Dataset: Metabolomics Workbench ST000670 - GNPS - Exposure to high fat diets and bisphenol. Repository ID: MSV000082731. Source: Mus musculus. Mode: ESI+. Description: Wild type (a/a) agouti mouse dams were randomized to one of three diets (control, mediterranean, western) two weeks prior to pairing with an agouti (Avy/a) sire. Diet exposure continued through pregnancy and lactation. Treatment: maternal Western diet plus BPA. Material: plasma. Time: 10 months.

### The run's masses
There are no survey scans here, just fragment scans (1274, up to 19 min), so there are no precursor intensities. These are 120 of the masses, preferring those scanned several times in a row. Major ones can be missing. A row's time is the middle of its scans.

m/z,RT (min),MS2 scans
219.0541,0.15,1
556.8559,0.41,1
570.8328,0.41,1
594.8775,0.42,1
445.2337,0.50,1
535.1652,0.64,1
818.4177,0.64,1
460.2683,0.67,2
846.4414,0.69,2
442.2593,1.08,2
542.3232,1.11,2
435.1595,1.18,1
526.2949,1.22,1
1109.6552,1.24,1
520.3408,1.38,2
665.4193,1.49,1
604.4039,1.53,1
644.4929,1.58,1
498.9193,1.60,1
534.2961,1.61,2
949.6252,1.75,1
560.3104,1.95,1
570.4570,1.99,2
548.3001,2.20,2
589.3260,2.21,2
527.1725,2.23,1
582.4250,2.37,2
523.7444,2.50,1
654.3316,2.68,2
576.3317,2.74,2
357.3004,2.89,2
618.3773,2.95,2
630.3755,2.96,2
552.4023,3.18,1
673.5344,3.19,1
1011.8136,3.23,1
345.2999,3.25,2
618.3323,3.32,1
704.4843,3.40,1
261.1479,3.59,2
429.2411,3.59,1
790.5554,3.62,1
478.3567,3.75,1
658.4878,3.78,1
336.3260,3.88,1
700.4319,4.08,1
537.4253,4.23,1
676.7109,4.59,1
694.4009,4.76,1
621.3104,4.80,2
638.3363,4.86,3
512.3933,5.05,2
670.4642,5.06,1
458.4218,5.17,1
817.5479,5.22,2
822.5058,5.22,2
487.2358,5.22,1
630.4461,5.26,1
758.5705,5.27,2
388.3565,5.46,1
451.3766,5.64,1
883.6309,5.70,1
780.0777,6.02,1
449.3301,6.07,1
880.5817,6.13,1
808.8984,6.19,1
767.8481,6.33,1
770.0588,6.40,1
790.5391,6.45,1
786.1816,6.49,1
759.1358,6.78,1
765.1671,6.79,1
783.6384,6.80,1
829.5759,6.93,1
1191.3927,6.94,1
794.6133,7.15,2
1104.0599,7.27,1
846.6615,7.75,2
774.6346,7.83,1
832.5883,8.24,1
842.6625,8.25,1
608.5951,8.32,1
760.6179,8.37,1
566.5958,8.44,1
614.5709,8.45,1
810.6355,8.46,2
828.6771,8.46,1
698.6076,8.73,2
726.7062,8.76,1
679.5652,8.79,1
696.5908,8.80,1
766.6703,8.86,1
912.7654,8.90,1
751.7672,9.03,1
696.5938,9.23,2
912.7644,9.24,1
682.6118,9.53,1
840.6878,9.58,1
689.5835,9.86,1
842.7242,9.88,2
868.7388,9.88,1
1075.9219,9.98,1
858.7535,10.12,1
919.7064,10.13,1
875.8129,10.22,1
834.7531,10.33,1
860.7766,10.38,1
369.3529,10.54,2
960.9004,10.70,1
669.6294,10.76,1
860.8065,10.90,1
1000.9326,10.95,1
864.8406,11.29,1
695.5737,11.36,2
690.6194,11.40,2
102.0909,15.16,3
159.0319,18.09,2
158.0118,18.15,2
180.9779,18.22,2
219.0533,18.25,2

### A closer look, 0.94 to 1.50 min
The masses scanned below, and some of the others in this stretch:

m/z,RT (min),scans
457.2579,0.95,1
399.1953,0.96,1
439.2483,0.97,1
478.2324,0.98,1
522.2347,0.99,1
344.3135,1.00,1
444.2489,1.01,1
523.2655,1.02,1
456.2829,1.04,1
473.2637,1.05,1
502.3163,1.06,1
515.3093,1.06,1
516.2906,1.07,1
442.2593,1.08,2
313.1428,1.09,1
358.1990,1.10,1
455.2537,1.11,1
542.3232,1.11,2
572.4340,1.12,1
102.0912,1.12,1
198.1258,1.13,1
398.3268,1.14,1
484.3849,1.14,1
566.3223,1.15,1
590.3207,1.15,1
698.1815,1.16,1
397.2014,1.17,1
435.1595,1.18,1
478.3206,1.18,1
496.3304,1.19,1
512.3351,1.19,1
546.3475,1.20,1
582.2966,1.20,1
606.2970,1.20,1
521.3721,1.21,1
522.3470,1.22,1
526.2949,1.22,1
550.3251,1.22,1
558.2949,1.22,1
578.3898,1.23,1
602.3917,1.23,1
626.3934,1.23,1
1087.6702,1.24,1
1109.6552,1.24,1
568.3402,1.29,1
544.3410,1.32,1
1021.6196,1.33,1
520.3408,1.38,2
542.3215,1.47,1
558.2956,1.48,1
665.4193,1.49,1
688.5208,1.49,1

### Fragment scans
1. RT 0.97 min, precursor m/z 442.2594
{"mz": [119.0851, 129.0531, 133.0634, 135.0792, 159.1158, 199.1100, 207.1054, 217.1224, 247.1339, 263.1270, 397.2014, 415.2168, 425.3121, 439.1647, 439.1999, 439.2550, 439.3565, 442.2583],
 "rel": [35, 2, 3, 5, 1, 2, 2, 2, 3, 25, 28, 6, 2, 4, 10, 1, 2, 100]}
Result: Tentative composition C26H36NO5+. Confidence 0.56.
Annotated peaks:
442.2583 = C26H36NO5+ (precursor)
397.2014 = C24H29O5+
263.1270 = C15H19O4+
247.1339 = C15H19O3+
217.1224 = C14H17O2+
199.1100 = C14H15O+
135.0792 = C9H11O+
133.0634 = C9H9O+
119.0851 = C9H11+

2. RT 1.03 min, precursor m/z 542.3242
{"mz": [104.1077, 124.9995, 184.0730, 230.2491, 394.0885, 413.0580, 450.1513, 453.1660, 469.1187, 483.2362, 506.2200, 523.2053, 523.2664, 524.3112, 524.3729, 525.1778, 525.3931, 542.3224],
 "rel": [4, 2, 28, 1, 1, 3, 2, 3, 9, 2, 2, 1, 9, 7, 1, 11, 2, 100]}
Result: [M+H]+ of LPC 20:5, C28H48NO7P (rule-based lipid annotation). Double-bond position and branching are not determined.
Annotated peaks:
542.3224 = C28H49NO7P+ (precursor)
524.3112 = C28H47NO6P+
184.0730 = C5H15NO4P+
124.9995 = C2H6O4P+
104.1077 = C5H14NO+

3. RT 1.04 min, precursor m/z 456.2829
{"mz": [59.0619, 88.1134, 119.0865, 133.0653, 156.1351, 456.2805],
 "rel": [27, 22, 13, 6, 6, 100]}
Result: Small ions: 119.0865 C9H11+, 88.1134 C5H14N+. No formula scored well. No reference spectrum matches.

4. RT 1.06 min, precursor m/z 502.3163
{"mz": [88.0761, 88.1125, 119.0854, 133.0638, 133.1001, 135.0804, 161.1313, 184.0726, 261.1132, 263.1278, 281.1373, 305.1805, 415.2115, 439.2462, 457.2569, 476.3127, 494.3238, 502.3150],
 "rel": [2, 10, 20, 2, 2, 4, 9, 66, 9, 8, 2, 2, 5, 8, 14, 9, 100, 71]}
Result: Neutral losses: C2H7N to 457.2569. Small ions: 119.0854 C9H11+, 88.1125 C5H14N+. No formula scored well. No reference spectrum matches.

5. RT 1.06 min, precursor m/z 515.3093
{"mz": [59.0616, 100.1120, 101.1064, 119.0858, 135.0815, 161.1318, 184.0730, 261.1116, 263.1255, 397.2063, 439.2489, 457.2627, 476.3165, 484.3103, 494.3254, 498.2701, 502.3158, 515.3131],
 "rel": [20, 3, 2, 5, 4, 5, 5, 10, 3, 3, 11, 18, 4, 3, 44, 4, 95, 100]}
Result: Small ions: 119.0858 C9H11+, 59.0616 C2H7N2+. No formula scored well. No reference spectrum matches.

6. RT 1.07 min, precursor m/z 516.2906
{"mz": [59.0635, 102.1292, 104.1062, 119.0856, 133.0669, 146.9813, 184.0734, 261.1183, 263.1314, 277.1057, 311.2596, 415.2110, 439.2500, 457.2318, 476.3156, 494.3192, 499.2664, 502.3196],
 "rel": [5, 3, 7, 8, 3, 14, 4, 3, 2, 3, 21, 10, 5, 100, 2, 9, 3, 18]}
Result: Small ions: 119.0856 C9H11+, 104.1062 C5H14NO+. Formula candidates: C24H42N3O9+ 0.09. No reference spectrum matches.

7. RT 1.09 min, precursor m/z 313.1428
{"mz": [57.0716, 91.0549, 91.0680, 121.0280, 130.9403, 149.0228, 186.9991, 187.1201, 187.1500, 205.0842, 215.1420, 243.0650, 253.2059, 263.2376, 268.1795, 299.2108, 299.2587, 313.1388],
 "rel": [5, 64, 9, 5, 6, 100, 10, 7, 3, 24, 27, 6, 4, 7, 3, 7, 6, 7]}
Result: Likely Benzyl butyl phthalate, CCCCOC(=O)c1ccccc1C(=O)OCc1ccccc1 or a close isomer (C19H20O4, [M+H]+). Confidence 0.86.
Annotated peaks:
243.0650 = C14H11O4+
215.1420 = C15H19O+
205.0842 = C12H13O3+
149.0228 = C8H5O3+
121.0280 = C7H5O2+
91.0549 = C7H7+

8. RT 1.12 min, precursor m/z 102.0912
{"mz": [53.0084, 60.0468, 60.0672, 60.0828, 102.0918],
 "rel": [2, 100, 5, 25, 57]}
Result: The ion is C5H12NO+. A better scan would help confirm this. Some main peaks are unassigned, so the spectrum may be mixed.

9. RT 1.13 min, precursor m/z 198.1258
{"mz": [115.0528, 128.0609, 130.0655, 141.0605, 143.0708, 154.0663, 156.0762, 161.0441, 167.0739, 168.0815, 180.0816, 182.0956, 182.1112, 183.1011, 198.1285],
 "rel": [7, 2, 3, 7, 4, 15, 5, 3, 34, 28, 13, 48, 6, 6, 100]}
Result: Likely formula C14H15N ([M+H]+, ion C14H16N+). Confidence 0.80.
Annotated peaks:
198.1285 = C14H16N+ (precursor)
182.0956 = C13H12N+
168.0815 = C12H10N+
154.0663 = C11H8N+
130.0655 = C9H8N+
115.0528 = C9H7+

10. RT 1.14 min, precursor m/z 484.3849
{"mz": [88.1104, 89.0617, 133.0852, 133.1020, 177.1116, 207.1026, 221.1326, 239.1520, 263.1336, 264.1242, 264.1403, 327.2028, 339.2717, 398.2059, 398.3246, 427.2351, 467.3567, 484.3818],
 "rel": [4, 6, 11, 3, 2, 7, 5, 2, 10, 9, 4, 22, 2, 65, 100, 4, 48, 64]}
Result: Tentative composition C24H54NO8+. A better scan would help confirm this. Confidence 0.78.
Annotated peaks:
484.3818 = C24H54NO8+ (precursor)
467.3567 = C24H51O8+
398.3246 = C23H44NO4+
327.2028 = C14H31O8+
207.1026 = C12H15O3+
133.0852 = C6H13O3+

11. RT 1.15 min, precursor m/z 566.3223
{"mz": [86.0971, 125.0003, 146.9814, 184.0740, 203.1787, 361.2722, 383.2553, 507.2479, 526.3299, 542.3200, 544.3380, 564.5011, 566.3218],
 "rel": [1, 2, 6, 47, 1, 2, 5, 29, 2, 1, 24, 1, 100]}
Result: The ion is C28H50NNaO7P+. Confidence 0.97.
Annotated peaks:
566.3218 = C28H50NNaO7P+ (precursor)
507.2479 = C25H41NaO7P+
146.9814 = C2H5NaO4P+

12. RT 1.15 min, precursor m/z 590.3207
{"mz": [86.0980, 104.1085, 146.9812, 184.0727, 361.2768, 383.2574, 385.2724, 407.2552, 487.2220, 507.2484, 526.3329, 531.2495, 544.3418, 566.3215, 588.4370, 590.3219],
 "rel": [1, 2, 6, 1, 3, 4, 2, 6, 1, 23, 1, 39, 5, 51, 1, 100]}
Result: Tentative composition C30H50NNaO7P+. Confidence 0.84.
Annotated peaks:
590.3219 = C30H50NNaO7P+ (precursor)
531.2495 = C27H41NaO7P+
361.2768 = C23H37O3+
146.9812 = C2H5NaO4P+

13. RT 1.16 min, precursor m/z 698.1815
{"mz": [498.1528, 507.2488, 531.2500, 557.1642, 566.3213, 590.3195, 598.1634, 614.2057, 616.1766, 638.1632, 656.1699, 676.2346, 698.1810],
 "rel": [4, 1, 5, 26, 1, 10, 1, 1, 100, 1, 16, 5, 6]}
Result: Neutral losses: C2H2O to 656.1699, C2H8NO4P to 557.1642. Formula candidates: C23H42NO19P2+ 0.09. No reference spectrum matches.

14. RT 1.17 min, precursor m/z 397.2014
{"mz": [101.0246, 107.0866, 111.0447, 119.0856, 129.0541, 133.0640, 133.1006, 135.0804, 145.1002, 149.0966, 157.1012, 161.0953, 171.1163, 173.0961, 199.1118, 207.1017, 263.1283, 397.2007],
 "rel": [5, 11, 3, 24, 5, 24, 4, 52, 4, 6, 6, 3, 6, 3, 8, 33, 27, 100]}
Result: Tentative composition C24H29O5+. Confidence 0.58.
Annotated peaks:
397.2007 = C24H29O5+ (precursor)
263.1283 = C15H19O4+
207.1017 = C12H15O3+
199.1118 = C14H15O+
173.0961 = C12H13O+
171.1163 = C13H15+
161.0953 = C11H13O+
157.1012 = C12H13+
149.0966 = C10H13O+
145.1002 = C11H13+
135.0804 = C9H11O+
133.1006 = C10H13+
133.0640 = C9H9O+
129.0541 = C6H9O3+
119.0856 = C9H11+
111.0447 = C6H7O2+
107.0866 = C8H11+
101.0246 = C4H5O3+
Structure candidates for C24H30O6 [M+H-H2O]+, most likely first:
Dimethyldibenzylidene sorbitol, Cc1ccc(C2OC3COC(c4ccc(C)c(C)c4)OC3C(C(O)CO)O2)cc1C (10%)
Cc1cc(C)cc(C2OC3COC(c4cc(C)cc(C)c4)OC3C(C(O)CO)O2)c1 (3%)
other (87%)

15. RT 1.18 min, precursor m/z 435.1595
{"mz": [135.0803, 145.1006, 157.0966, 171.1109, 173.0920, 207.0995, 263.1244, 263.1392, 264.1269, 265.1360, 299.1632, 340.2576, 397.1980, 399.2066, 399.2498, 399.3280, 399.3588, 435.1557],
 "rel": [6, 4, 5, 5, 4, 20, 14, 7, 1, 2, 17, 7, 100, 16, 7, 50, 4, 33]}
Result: Tentative composition C22H28O7P+. May be an in-source fragment. Some main peaks are unassigned, so the spectrum may be mixed.

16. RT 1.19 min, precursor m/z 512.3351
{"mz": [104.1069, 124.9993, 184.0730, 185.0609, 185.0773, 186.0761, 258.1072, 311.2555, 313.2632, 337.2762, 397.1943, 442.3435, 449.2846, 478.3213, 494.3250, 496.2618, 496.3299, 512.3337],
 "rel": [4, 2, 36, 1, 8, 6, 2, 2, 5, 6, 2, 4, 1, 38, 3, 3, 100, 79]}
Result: Tentative composition C24H51NO8P+. Some main peaks are unassigned, so the spectrum may be mixed.

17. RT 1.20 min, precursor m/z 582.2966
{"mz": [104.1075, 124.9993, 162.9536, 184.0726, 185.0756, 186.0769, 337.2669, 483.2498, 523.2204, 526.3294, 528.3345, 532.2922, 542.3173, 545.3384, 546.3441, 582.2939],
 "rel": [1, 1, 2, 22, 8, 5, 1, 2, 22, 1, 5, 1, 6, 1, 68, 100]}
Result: Tentative composition C28H50KNO7P+. Another ion of the same compound would help confirm this.

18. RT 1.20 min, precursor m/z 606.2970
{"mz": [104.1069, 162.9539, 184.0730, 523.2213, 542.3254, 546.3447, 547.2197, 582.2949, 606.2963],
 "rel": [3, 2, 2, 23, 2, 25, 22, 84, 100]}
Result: Tentative composition C30H50KNO7P+. Another ion of the same compound would help confirm this.

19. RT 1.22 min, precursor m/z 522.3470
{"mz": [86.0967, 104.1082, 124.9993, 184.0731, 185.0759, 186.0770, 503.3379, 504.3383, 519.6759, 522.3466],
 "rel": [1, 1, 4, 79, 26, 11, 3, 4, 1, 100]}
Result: No formula scored well. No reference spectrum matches.

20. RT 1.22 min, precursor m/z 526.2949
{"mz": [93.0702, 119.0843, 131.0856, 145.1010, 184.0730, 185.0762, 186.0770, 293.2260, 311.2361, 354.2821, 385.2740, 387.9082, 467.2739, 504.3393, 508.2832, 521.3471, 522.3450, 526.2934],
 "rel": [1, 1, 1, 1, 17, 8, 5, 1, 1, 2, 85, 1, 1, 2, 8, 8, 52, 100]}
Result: The ion is C27H45NO7P+. Confidence 0.90.
Annotated peaks:
526.2934 = C27H45NO7P+ (precursor)
508.2832 = C27H43NO6P+
385.2740 = C25H37O3+
184.0730 = C5H15NO4P+

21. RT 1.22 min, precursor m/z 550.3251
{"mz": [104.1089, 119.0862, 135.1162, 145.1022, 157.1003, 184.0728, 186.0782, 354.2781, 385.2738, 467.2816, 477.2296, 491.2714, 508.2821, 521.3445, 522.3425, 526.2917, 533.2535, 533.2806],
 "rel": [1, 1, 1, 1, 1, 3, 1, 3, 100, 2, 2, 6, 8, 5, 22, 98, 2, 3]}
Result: Tentative composition C30H49NO6P+. Another ion of the same compound would help confirm this. Some main peaks are unassigned, so the spectrum may be mixed.

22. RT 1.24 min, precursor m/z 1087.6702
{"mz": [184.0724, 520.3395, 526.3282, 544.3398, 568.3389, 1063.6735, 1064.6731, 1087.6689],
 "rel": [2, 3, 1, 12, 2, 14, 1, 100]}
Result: Tentative composition C56H101N2O14P2+. Another ion of the same compound would help confirm this.

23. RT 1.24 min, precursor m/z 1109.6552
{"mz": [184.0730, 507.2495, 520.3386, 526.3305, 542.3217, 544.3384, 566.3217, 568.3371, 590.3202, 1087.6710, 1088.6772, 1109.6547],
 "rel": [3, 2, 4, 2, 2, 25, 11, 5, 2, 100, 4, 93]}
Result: The ion is C56H100N2NaO14P2+. Another ion of the same compound would help confirm this. Some main peaks are unassigned, so the spectrum may be mixed.

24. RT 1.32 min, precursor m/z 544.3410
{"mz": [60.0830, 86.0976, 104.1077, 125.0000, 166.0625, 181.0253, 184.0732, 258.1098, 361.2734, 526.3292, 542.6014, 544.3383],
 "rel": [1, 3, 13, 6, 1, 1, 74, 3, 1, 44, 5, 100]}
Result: Level 3: LPC 20:4 | C28H50NO7P | [M+H]+.
Annotated peaks:
544.3383 = C28H51NO7P+ (precursor)
526.3292 = C28H49NO6P+
184.0732 = C5H15NO4P+
125.0000 = C2H6O4P+
104.1077 = C5H14NO+
86.0976 = C5H12N+

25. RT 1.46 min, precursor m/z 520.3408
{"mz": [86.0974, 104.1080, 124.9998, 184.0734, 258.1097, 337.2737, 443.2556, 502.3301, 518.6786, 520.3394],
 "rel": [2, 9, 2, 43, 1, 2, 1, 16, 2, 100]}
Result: lysophosphatidylcholine; LPC 18:2; C26H50NO7P; [M+H]+. Double-bond position and branching are not determined.
Annotated peaks:
520.3394 = C26H51NO7P+ (precursor)
502.3301 = C26H49NO6P+
184.0734 = C5H15NO4P+
124.9998 = C2H6O4P+
104.1080 = C5H14NO+
86.0974 = C5H12N+

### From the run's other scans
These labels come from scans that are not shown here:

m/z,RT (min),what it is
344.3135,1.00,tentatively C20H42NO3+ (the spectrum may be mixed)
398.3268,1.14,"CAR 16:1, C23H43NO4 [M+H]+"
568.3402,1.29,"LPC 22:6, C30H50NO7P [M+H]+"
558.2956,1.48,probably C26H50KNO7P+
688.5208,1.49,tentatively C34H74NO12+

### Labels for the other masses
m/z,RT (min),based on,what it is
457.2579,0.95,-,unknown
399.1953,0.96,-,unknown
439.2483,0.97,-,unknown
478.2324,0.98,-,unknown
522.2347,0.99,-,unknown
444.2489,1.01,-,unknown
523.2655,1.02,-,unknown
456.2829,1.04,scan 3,unknown
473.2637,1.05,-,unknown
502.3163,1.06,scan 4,unknown
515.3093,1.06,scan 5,unknown
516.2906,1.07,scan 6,unknown
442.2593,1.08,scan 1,tentatively C26H36NO5+
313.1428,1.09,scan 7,"likely Benzyl butyl phthalate or an isomer, C19H20O4 [M+H]+, usually a lab contaminant"
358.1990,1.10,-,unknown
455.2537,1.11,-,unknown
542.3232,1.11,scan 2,"LPC 20:5, C28H48NO7P [M+H]+"
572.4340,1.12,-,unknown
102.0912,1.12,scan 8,probably C5H12NO+ (the spectrum may be mixed)
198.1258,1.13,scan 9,probably C14H15N [M+H]+
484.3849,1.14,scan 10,tentatively C24H54NO8+
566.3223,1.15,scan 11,C28H50NNaO7P+
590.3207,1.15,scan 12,tentatively C30H50NNaO7P+
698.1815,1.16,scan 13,unknown
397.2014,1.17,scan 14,tentatively C24H29O5+
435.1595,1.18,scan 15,tentatively C22H28O7P+ (the spectrum may be mixed)
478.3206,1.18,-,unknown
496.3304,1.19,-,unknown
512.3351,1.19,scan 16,tentatively C24H51NO8P+ (the spectrum may be mixed)
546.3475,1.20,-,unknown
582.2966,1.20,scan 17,tentatively C28H50KNO7P+
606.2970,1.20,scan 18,tentatively C30H50KNO7P+
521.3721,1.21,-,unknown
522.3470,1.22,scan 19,unknown
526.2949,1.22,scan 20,C27H45NO7P+
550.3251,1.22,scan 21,tentatively C30H49NO6P+ (the spectrum may be mixed)
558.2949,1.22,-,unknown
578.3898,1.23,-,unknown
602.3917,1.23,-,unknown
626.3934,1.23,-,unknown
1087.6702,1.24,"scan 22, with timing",probably [2M+H]+ of the molecule that gives 544.3410 (LPC 20:4)
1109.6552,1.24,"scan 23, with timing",probably [2M+Na]+ of the molecule that gives 544.3410 (LPC 20:4)
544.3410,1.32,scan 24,"LPC 20:4, C28H50NO7P [M+H]+"
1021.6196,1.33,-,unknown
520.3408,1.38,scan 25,"LPC 18:2, C26H50NO7P [M+H]+"
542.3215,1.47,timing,probably [M+Na]+ of the molecule that gives 520.3408 (LPC 18:2)
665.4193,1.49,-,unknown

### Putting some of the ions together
- At 1.32 min, 3 masses probably come from one molecule, LPC 20:4 (C28H50NO7P): 544.3410 [M+H]+, 1087.6702 [2M+H]+ and 1109.6552 [2M+Na]+.
- At 1.38 min, 2 masses probably come from one molecule, LPC 18:2 (C26H50NO7P): 520.3408 [M+H]+ and 542.3215 [M+Na]+.